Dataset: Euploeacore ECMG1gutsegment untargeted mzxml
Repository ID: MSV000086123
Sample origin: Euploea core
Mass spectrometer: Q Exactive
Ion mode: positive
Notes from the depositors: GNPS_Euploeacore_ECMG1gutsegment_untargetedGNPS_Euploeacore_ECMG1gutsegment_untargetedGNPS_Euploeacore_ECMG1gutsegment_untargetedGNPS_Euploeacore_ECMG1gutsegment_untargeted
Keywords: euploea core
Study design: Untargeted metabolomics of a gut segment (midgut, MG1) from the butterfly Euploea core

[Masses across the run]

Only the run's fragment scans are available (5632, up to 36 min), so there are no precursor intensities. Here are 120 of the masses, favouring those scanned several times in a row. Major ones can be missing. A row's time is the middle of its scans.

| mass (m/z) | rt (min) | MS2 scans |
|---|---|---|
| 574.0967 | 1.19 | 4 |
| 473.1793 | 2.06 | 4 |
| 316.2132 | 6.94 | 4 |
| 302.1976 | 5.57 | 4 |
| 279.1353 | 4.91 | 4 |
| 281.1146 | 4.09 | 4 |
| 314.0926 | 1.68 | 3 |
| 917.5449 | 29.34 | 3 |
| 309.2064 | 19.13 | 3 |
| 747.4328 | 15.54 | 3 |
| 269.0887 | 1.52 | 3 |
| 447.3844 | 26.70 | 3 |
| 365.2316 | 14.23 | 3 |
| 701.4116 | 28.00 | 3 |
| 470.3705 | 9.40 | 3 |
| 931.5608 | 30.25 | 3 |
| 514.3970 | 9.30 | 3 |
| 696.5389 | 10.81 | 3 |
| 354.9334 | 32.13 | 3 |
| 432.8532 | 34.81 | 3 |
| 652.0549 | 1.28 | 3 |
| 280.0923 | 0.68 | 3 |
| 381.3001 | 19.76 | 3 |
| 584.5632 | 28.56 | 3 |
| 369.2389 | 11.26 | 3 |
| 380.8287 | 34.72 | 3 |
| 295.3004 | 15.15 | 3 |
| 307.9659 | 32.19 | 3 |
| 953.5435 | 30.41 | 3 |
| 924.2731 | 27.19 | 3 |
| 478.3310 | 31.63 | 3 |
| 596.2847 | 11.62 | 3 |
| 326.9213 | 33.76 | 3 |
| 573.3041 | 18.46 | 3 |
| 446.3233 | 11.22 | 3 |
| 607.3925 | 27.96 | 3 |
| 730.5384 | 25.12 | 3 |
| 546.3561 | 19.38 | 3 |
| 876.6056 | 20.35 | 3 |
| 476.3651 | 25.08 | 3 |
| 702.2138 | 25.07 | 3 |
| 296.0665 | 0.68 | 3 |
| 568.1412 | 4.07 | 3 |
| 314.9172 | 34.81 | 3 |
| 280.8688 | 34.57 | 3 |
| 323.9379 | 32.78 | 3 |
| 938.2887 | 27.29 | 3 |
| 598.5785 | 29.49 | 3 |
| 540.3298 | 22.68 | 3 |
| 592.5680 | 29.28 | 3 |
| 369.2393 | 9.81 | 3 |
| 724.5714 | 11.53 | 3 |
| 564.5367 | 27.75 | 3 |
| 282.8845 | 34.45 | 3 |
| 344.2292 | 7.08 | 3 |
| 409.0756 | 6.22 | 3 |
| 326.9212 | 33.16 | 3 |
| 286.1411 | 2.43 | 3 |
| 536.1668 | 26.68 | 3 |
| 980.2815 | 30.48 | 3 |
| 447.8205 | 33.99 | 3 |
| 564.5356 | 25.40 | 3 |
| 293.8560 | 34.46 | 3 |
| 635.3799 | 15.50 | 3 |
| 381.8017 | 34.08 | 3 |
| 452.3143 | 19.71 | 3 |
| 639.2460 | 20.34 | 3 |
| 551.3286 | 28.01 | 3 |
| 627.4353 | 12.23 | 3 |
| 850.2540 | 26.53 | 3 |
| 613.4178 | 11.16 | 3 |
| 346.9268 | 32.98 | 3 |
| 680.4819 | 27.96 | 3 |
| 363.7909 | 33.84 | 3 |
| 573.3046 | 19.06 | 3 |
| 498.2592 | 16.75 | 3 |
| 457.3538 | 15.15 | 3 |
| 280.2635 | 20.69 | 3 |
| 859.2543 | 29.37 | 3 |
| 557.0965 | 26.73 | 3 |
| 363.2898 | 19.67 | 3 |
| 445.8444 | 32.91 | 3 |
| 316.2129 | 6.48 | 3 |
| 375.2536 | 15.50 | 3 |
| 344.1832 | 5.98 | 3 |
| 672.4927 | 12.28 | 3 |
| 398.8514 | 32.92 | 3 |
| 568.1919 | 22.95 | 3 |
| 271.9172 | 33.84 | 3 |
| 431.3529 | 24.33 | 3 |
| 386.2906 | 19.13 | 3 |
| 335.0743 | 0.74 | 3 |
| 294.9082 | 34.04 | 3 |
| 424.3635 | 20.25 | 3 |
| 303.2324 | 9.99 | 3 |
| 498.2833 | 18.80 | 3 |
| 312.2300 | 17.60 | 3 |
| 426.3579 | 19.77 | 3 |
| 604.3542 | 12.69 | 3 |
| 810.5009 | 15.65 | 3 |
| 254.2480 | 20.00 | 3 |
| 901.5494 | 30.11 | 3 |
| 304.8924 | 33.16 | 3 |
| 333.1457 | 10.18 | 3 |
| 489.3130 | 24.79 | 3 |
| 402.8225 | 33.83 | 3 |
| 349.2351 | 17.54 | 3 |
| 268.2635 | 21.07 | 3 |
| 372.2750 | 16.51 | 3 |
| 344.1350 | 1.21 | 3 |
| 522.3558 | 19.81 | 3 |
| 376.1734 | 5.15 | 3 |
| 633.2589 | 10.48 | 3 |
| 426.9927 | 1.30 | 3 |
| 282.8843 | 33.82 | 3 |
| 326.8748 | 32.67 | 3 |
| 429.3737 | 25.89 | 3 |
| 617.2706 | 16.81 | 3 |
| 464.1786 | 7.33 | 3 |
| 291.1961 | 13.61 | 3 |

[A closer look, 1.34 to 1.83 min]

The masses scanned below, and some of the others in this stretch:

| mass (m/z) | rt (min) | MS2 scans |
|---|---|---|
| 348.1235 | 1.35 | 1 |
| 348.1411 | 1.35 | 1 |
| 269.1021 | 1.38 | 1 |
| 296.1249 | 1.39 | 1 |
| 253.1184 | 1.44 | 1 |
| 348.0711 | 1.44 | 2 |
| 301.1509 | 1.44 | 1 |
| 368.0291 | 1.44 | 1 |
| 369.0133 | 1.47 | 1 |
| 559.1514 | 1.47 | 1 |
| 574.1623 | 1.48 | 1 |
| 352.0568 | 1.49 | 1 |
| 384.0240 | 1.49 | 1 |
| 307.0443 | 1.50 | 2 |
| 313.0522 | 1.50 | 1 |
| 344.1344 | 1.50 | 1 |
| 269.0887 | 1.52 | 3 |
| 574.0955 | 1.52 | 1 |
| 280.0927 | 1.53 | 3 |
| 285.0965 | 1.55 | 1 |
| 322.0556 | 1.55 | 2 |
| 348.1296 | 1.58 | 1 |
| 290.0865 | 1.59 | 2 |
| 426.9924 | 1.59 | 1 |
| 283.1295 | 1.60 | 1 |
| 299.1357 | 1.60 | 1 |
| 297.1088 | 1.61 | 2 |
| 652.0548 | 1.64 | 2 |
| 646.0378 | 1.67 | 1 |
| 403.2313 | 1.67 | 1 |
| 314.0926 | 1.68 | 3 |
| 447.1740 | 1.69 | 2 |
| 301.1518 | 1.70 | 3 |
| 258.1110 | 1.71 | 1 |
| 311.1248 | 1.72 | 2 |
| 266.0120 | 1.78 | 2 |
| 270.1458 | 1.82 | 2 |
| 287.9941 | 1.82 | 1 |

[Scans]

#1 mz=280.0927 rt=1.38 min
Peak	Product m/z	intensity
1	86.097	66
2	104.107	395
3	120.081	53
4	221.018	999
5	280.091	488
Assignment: C8H20NO6P, seen as [M+Na]+; assigned to Glycero-3-phosphocholine, C[N+](C)(C)CCOP(=O)([O-])OCC(O)CO. Class: Glycerophospholipids.
Fragment ions: 86.097: C5H12N+ loss of C3H8NaO6P | 104.107: C5H14NO+ choline | 120.081: C8H10N+ | 221.018: C5H11NaO6P+ (*CCOP(=O)([O-])OCC(O)CO) | 280.091: C8H20NNaO6P+ precursor
Structure candidates for C8H20NO6P [M+Na]+, most likely first: Glycero-3-phosphocholine, C[N+](C)(C)CCOP(=O)([O-])OCC(O)CO: 0.96 | something else: 0.04

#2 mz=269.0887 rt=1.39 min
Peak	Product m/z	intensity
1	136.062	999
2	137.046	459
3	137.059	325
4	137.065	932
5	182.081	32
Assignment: [M+H]+ of C10H12N4O5, probably Inosine, O=c1nc[nH]c2c1ncn2C1OC(CO)C(O)C1O.

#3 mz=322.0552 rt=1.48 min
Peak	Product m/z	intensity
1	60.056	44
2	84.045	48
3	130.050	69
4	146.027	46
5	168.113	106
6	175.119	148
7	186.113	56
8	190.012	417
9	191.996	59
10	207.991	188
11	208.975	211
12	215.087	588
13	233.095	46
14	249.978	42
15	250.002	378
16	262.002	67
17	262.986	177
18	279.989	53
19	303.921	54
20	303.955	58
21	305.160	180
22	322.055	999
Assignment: Precursor loses C5H8O4 to 190.012. By mass alone: 130.050 C5H8NO3+, 84.045 C4H6NO+. No formula scored well. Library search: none.

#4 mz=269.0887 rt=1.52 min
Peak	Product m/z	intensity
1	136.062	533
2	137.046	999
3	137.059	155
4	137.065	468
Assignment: [M+H]+ of C10H12N4O5, probably Inosine, O=c1nc[nH]c2c1ncn2C1OC(CO)C(O)C1O. Class: Purine nucleosides.
Fragment ions: 137.046: C5H5N4O+ (*n1cnc2c(=O)nc[nH]c21) | 137.059: C6H7N3O+•
Structure candidates for C10H12N4O5 [M+H]+, most likely first: Inosine, O=c1nc[nH]c2c1ncn2C1OC(CO)C(O)C1O: 0.78 | Allopurinol riboside, OCC1OC(n2ncc3c(O)ncnc32)C(O)C1O: 0.12 | something else: 0.10

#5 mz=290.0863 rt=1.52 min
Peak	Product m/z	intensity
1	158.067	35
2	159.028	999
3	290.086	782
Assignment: Ion C10H13N5NaO4+, likely [M+Na]+ of C10H13N5O4; structure open. Class: Purine nucleosides.
Fragment ions: 159.028: C5H4N4NaO+ loss of C5H9NO3 | 290.086: C10H13N5NaO4+ precursor

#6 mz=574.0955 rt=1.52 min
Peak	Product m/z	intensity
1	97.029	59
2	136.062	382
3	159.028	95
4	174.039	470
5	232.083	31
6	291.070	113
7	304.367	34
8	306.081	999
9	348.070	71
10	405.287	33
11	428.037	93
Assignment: Tentative composition C16H26N5O14P2+.
Fragment ions: 97.029: C5H5O2+ | 136.062: C5H6N5+ | 174.039: C4H6N4O4+• | 428.037: C10H16N5O10P2+ loss of C6H10O4
Structure candidates for C16H25N5O14P2 [M+H]+, most likely first: CC1OC(OP(=O)(O)OP(=O)(O)OCC2OC(n3cnc4c(N)ncnc43)C(O)C2O)C(O)C(O)C1O: 0.34 | Nc1ncnc2c1ncn2C1OC(COP(=O)(O)OP(=O)(O)C2OC(CO)C(O)C(O)C2O)C(O)C1O: 0.08 | CC(OP(=O)(OCC1OC(n2cnc3c(N)ncnc32)C(O)C1O)OP(=O)(O)O)C(O)C(O)C(O)C=O: 0.04 | something else: 0.54

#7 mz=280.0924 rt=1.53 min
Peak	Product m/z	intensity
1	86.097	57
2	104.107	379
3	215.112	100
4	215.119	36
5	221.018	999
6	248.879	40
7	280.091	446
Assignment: C8H20NO6P, seen as [M+Na]+; assigned to Glycero-3-phosphocholine, C[N+](C)(C)CCOP(=O)([O-])OCC(O)CO. Class: Glycerophospholipids.
Fragment ions: 86.097: C5H12N+ loss of C3H8NaO6P | 104.107: C5H14NO+ choline | 221.018: C5H11NaO6P+ (*CCOP(=O)([O-])OCC(O)CO) | 280.091: C8H20NNaO6P+ precursor
Structure candidates for C8H20NO6P [M+Na]+, most likely first: Glycero-3-phosphocholine, C[N+](C)(C)CCOP(=O)([O-])OCC(O)CO: 0.95 | something else: 0.05

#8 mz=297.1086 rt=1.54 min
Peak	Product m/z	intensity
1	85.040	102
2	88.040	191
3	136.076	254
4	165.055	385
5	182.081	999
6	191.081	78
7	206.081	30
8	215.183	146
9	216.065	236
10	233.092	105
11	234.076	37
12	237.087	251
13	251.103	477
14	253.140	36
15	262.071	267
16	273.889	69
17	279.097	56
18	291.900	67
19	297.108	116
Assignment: Tentatively Aspartyltyrosine, NC(CC(=O)O)C(=O)NC(Cc1ccc(O)cc1)C(=O)O or a related isomer (C13H16N2O6, [M+H]+). Class: Carboxylic acids and derivatives.
Fragment ions: 85.040: C3H5N2O+ | 88.040: C3H6NO2+ | 136.076: C8H10NO+ loss of C5H7NO5 | 165.055: C9H9O3+ loss of C4H8N2O3 | 182.081: C9H12NO3+ loss of C4H5NO3 | 191.081: C10H11N2O2+ loss of C3H6O4 | 216.065: C12H10NO3+ | 233.092: C12H13N2O3+ loss of CH2O2 + H2O | 237.087: C11H13N2O4+ loss of C2H4O2 | 251.103: C12H15N2O4+ loss of CH2O2 | 262.071: C13H12NO5+ loss of H2O + NH3 | 279.097: C13H15N2O5+ loss of H2O | 297.108: C13H17N2O6+ precursor

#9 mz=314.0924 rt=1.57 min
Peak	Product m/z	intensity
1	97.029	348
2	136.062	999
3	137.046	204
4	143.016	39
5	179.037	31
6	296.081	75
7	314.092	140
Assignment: [M+H]+ of C11H15N5O4S, probably 5'-Deoxy-5'-(methylsulfinyl)adenosine, C[S+]([O-])CC1OC(n2cnc3c(N)ncnc32)C(O)C1O. Class: 5'-deoxyribonucleosides.
Fragment ions: 97.029: C5H5O2+ | 136.062: C5H6N5+ protonated adenine | 137.046: C5H5N4O+ loss of C6H11NO3S | 296.081: C11H14N5O3S+ loss of H2O | 314.092: C11H16N5O4S+ precursor
Structure candidates for C11H15N5O4S [M+H]+, most likely first: 5'-Deoxy-5'-(methylsulfinyl)adenosine, C[S+]([O-])CC1OC(n2cnc3c(N)ncnc32)C(O)C1O: 0.70 | something else: 0.30

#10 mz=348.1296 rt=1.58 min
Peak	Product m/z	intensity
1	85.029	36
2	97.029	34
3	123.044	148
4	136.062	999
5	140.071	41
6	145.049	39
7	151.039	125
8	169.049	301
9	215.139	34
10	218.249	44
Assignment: Ion C14H22NO9+, likely [M+NH4]+ of C14H18O9; structure open.

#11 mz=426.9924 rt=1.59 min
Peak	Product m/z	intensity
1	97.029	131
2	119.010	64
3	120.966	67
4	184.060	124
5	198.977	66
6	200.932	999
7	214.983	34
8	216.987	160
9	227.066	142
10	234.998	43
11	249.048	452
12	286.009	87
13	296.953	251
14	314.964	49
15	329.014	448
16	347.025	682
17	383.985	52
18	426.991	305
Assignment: C9H14N2O12P2, seen as [M+Na]+. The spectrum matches Uridine 5'-diphosphate, C1(O)C(O)C(COP(=O)(O)OP(=O)(O)O)OC1n1ccc(O)nc1=O (MSI level 2). Belongs to Nucleosides, nucleotides, and analogues / Pyrimidine nucleotides.
Fragment ions: 97.029: C5H5O2+ | 119.010: C5H4NaO2+ | 184.060: C8H10NO4+ | 198.977: C5H5NaO5P+ | 216.987: C5H7NaO6P+ | 227.066: C9H11N2O5+ (*CC1OC(n2ccc(O)nc2=O)C(O)C1O) | 329.014: C9H11N2NaO8P+ loss of H3PO4 | 347.025: C9H13N2NaO9P+ loss of HPO3 | 383.985: C8H13NNaO11P2+ loss of HNCO | 426.991: C9H14N2NaO12P2+ precursor

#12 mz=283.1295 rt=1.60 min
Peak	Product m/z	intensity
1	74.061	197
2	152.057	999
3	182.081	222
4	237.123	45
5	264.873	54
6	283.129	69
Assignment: Tentative composition C13H19N2O5+.

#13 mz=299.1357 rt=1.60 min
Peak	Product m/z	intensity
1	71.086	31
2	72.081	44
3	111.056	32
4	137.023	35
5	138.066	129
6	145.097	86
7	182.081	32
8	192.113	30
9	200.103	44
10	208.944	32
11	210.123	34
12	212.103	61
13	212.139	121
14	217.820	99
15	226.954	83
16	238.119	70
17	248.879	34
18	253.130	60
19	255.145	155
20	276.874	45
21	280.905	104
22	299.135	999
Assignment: Precursor loses CO2 to 255.145, CH2O2 to 253.130. Tentative formulas, best first: C12H19N4O5+, score 0.82. Top candidate: [M+H]+ of C12H18N4O5. If C12H19N4O5+: assigned product ions: 255.145 C11H19N4O3+, 253.130 C11H17N4O3+, 238.119 C11H16N3O3+, 212.139 C10H18N3O2+, 212.103 C9H14N3O3+, 210.123 C10H16N3O2+, 200.103 C8H14N3O3+, 192.113 C10H14N3O+, 182.081 C9H12NO3+, 145.097 C6H13N2O2+, 138.066 C6H8N3O+, 137.023 C7H5O3+, 111.056 C5H7N2O+, 72.081 C4H10N+, 71.086 C5H11+. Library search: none.

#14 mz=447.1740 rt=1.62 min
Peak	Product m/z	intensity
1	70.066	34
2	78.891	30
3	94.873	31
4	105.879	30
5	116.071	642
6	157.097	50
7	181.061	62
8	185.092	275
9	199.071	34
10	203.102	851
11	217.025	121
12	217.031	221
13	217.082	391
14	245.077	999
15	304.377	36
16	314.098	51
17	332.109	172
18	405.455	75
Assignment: Ion C17H27N4O10+, likely [M+H]+ of C17H26N4O10; structure open. Class: Polypeptides.
Fragment ions: 116.071: C5H10NO2+ | 157.097: C7H13N2O2+ | 181.061: C8H9N2O3+ | 185.092: C8H13N2O3+ | 203.102: C8H15N2O4+ | 217.031: C3H9N2O9+ | 217.082: C8H13N2O5+ | 245.077: C9H13N2O6+ | 314.098: C12H16N3O7+ loss of C5H11NO3 | 332.109: C12H18N3O8+ loss of C5H9NO2
Structure candidates for C17H26N4O10 [M+H]+, most likely first: NC(CC(=O)O)C(=O)NC(CCC(=O)O)C(=O)NC(CO)C(=O)N1CCCC1C(=O)O (in silico): 0.10 | NC(CCC(=O)O)C(=O)NC(CC(=O)O)C(=O)NC(CO)C(=O)N1CCCC1C(=O)O (in silico): 0.06 | something else: 0.84

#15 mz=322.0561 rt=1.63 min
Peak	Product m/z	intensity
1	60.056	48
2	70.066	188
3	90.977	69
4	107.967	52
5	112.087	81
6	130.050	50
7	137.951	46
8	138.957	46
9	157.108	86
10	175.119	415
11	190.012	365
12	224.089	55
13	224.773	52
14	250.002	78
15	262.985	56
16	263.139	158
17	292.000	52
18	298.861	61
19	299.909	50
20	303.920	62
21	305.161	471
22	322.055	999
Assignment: By mass alone: 157.108 C6H13N4O+, 70.066 C4H8N+. Possible markers: 70.066 (proline immonium). No formula scored well. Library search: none.

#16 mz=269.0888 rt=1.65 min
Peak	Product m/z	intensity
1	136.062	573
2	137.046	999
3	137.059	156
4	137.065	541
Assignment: [M+H]+ of C10H12N4O5, probably Inosine, O=c1nc[nH]c2c1ncn2C1OC(CO)C(O)C1O. Class: Purine nucleosides.
Fragment ions: 137.046: C5H5N4O+ (*n1cnc2c(=O)nc[nH]c21) | 137.059: C6H7N3O+•
Structure candidates for C10H12N4O5 [M+H]+, most likely first: Inosine, O=c1nc[nH]c2c1ncn2C1OC(CO)C(O)C1O: 0.78 | Allopurinol riboside, OCC1OC(n2ncc3c(O)ncnc32)C(O)C1O: 0.12 | something else: 0.10

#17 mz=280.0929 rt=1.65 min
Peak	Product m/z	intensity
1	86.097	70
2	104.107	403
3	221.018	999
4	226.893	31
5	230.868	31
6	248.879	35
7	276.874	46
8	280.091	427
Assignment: C8H20NO6P, seen as [M+Na]+; assigned to Glycero-3-phosphocholine, C[N+](C)(C)CCOP(=O)([O-])OCC(O)CO. Class: Glycerophospholipids.
Fragment ions: 86.097: C5H12N+ loss of C3H8NaO6P | 104.107: C5H14NO+ choline | 221.018: C5H11NaO6P+ (*CCOP(=O)([O-])OCC(O)CO) | 280.091: C8H20NNaO6P+ precursor
Structure candidates for C8H20NO6P [M+Na]+, most likely first: Glycero-3-phosphocholine, C[N+](C)(C)CCOP(=O)([O-])OCC(O)CO: 0.96 | something else: 0.04

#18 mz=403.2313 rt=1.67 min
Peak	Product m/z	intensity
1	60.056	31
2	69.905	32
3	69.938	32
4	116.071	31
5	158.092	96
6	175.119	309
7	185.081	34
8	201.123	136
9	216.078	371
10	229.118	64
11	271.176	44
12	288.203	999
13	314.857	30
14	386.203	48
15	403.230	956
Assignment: Tentative composition C16H31N6O6+.
Fragment ions: 158.092: C6H12N3O2+ | 175.119: C6H15N4O2+ | 201.123: C9H17N2O3+ | 216.078: C11H10N3O2+ | 229.118: C10H17N2O4+ loss of C6H14N4O2 | 271.176: C12H23N4O3+ loss of C4H8N2O3 | 288.203: C12H26N5O3+ loss of C4H5NO3 | 386.203: C16H28N5O6+ loss of NH3 | 403.230: C16H31N6O6+ precursor
Structure candidates for C16H30N6O6 [M+H]+, most likely first: Asp-Ile-Arg, CCC(C)C(NC(=O)C(N)CC(=O)O)C(=O)NC(CCCN=C(N)N)C(=O)O: 0.33 | aspartylleucylarginine, CC(C)CC(NC(=O)C(N)CC(=O)O)C(=O)NC(CCCN=C(N)N)C(=O)O: 0.08 | glutamylvalylarginine, CC(C)C(NC(=O)C(N)CCC(=O)O)C(=O)NC(CCCN=C(N)N)C(=O)O: 0.04 | something else: 0.55

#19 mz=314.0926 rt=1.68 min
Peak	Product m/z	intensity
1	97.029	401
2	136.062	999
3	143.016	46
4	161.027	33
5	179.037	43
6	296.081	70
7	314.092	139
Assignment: C11H15N5O4S, [M+H]+: 5'-Deoxy-5'-(methylsulfinyl)adenosine or an isomer (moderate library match). CS(=O)CC1OC(n2cnc3c(N)ncnc32)C(O)C1O. Class: 5'-deoxyribonucleosides.
Fragment ions: 97.029: C5H5O2+ | 136.062: C5H6N5+ loss of C6H10O4S | 143.016: C6H7O2S+ loss of C5H9N5O2 | 314.092: C11H16N5O4S+ precursor

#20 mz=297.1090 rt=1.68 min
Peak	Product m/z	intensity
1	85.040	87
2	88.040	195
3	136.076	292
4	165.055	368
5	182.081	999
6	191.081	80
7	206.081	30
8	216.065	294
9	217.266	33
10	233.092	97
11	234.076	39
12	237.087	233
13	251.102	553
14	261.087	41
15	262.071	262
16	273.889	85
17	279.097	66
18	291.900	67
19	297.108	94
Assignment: [M+H]+ of C13H16N2O6; probably Aspartyltyrosine, NC(CC(=O)O)C(=O)NC(Cc1ccc(O)cc1)C(=O)O or a near isomer. Class: Carboxylic acids and derivatives.
Fragment ions: 85.040: C3H5N2O+ | 88.040: C3H6NO2+ | 136.076: C8H10NO+ loss of C5H7NO5 | 165.055: C9H9O3+ loss of C4H8N2O3 | 182.081: C9H12NO3+ loss of C4H5NO3 | 191.081: C10H11N2O2+ loss of C3H6O4 | 216.065: C12H10NO3+ | 233.092: C12H13N2O3+ loss of CH2O2 + H2O | 237.087: C11H13N2O4+ loss of C2H4O2 | 251.102: C12H15N2O4+ loss of CH2O2 | 261.087: C13H13N2O4+ loss of 2 H2O | 262.071: C13H12NO5+ loss of H2O + NH3 | 279.097: C13H15N2O5+ loss of H2O | 297.108: C13H17N2O6+ precursor

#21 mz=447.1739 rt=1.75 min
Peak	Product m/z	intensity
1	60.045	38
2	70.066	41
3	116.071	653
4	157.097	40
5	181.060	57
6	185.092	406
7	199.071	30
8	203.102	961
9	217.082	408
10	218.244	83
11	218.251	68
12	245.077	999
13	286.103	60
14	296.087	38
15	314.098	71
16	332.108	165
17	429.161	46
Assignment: Ion C17H27N4O10+, likely [M+H]+ of C17H26N4O10; structure open. Class: Polypeptides.
Fragment ions: 70.066: C4H8N+ | 116.071: C5H10NO2+ | 157.097: C7H13N2O2+ | 181.060: C8H9N2O3+ | 185.092: C8H13N2O3+ | 203.102: C8H15N2O4+ | 217.082: C8H13N2O5+ | 245.077: C9H13N2O6+ | 286.103: C11H16N3O6+ loss of C6H11NO4 | 314.098: C12H16N3O7+ loss of C5H11NO3 | 332.108: C12H18N3O8+ loss of C5H9NO2 | 429.161: C17H25N4O9+ loss of H2O
Structure candidates for C17H26N4O10 [M+H]+, most likely first: NC(CC(=O)O)C(=O)NC(CCC(=O)O)C(=O)NC(CO)C(=O)N1CCCC1C(=O)O (in silico): 0.10 | NC(CCC(=O)O)C(=O)NC(CC(=O)O)C(=O)NC(CO)C(=O)N1CCCC1C(=O)O (in silico): 0.06 | something else: 0.84

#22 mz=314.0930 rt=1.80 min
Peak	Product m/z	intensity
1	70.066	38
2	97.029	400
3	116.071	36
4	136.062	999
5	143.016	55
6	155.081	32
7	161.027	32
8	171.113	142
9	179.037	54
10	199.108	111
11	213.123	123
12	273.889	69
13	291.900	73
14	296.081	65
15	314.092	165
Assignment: Level 3: C11H15N5O4S | [M+H]+ | 5'-Deoxy-5'-(methylsulfinyl)adenosine or isomer | CS(=O)CC1OC(n2cnc3c(N)ncnc32)C(O)C1O. Belongs to 5'-deoxyribonucleosides.
Fragment ions: 70.066: C4H8N+ | 97.029: C5H5O2+ | 136.062: C5H6N5+ loss of C6H10O4S | 143.016: C6H7O2S+ loss of C5H9N5O2 | 314.092: C11H16N5O4S+ precursor

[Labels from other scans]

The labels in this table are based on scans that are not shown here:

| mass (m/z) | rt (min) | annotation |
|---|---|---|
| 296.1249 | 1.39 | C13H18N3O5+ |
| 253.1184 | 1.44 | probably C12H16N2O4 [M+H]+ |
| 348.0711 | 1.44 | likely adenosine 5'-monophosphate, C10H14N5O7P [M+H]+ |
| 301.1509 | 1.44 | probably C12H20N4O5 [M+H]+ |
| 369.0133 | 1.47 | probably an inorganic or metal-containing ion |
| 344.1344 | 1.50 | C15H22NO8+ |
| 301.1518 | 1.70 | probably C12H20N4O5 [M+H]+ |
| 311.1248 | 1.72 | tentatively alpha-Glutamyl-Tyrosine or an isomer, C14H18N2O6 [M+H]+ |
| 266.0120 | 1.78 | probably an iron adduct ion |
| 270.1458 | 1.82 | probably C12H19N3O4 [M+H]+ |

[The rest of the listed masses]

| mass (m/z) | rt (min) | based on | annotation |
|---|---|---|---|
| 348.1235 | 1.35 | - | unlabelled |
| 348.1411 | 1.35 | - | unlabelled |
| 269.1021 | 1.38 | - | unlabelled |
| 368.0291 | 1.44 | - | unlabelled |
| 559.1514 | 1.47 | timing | probably [2M+Na]+ of the molecule that gives 269.0887 (likely Inosine) |
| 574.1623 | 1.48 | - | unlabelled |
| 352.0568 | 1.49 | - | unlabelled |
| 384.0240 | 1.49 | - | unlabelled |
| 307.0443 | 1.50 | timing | probably [M+K]+ of the molecule that gives 269.0887 (likely Inosine) |
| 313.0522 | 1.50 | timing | probably [M+2Na-H]+ of the molecule that gives 269.0887 (likely Inosine) |
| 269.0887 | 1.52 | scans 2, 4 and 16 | likely Inosine, C10H12N4O5 [M+H]+ |
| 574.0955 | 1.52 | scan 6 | tentatively C16H26N5O14P2+ |
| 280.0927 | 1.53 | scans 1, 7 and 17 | Glycero-3-phosphocholine, C8H20NO6P [M+Na]+ |
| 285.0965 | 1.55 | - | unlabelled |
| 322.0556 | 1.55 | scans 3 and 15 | unlabelled |
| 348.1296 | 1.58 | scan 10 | probably C14H18O9 [M+NH4]+ |
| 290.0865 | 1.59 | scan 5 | probably C10H13N5O4 [M+Na]+ |
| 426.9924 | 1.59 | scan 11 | putatively Uridine 5'-diphosphate, C9H14N2O12P2 [M+Na]+ |
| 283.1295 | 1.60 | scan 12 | tentatively C13H19N2O5+ |
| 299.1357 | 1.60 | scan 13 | unlabelled |
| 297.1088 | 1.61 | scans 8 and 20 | likely Aspartyltyrosine or an isomer, C13H16N2O6 [M+H]+ |
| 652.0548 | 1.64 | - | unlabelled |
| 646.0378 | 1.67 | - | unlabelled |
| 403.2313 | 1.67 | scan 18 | tentatively C16H31N6O6+ |
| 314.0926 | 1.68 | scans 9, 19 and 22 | likely 5'-Deoxy-5'-(methylsulfinyl)adenosine, C11H15N5O4S [M+H]+ |
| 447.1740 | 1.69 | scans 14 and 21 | probably C17H26N4O10 [M+H]+ |
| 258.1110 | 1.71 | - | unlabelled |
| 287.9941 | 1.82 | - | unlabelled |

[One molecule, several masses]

- At 1.52 min, 4 masses probably come from one molecule, likely Inosine (C10H12N4O5): 269.0887 [M+H]+, 307.0443 [M+K]+, 313.0522 [M+2Na-H]+ and 559.1514 [2M+Na]+.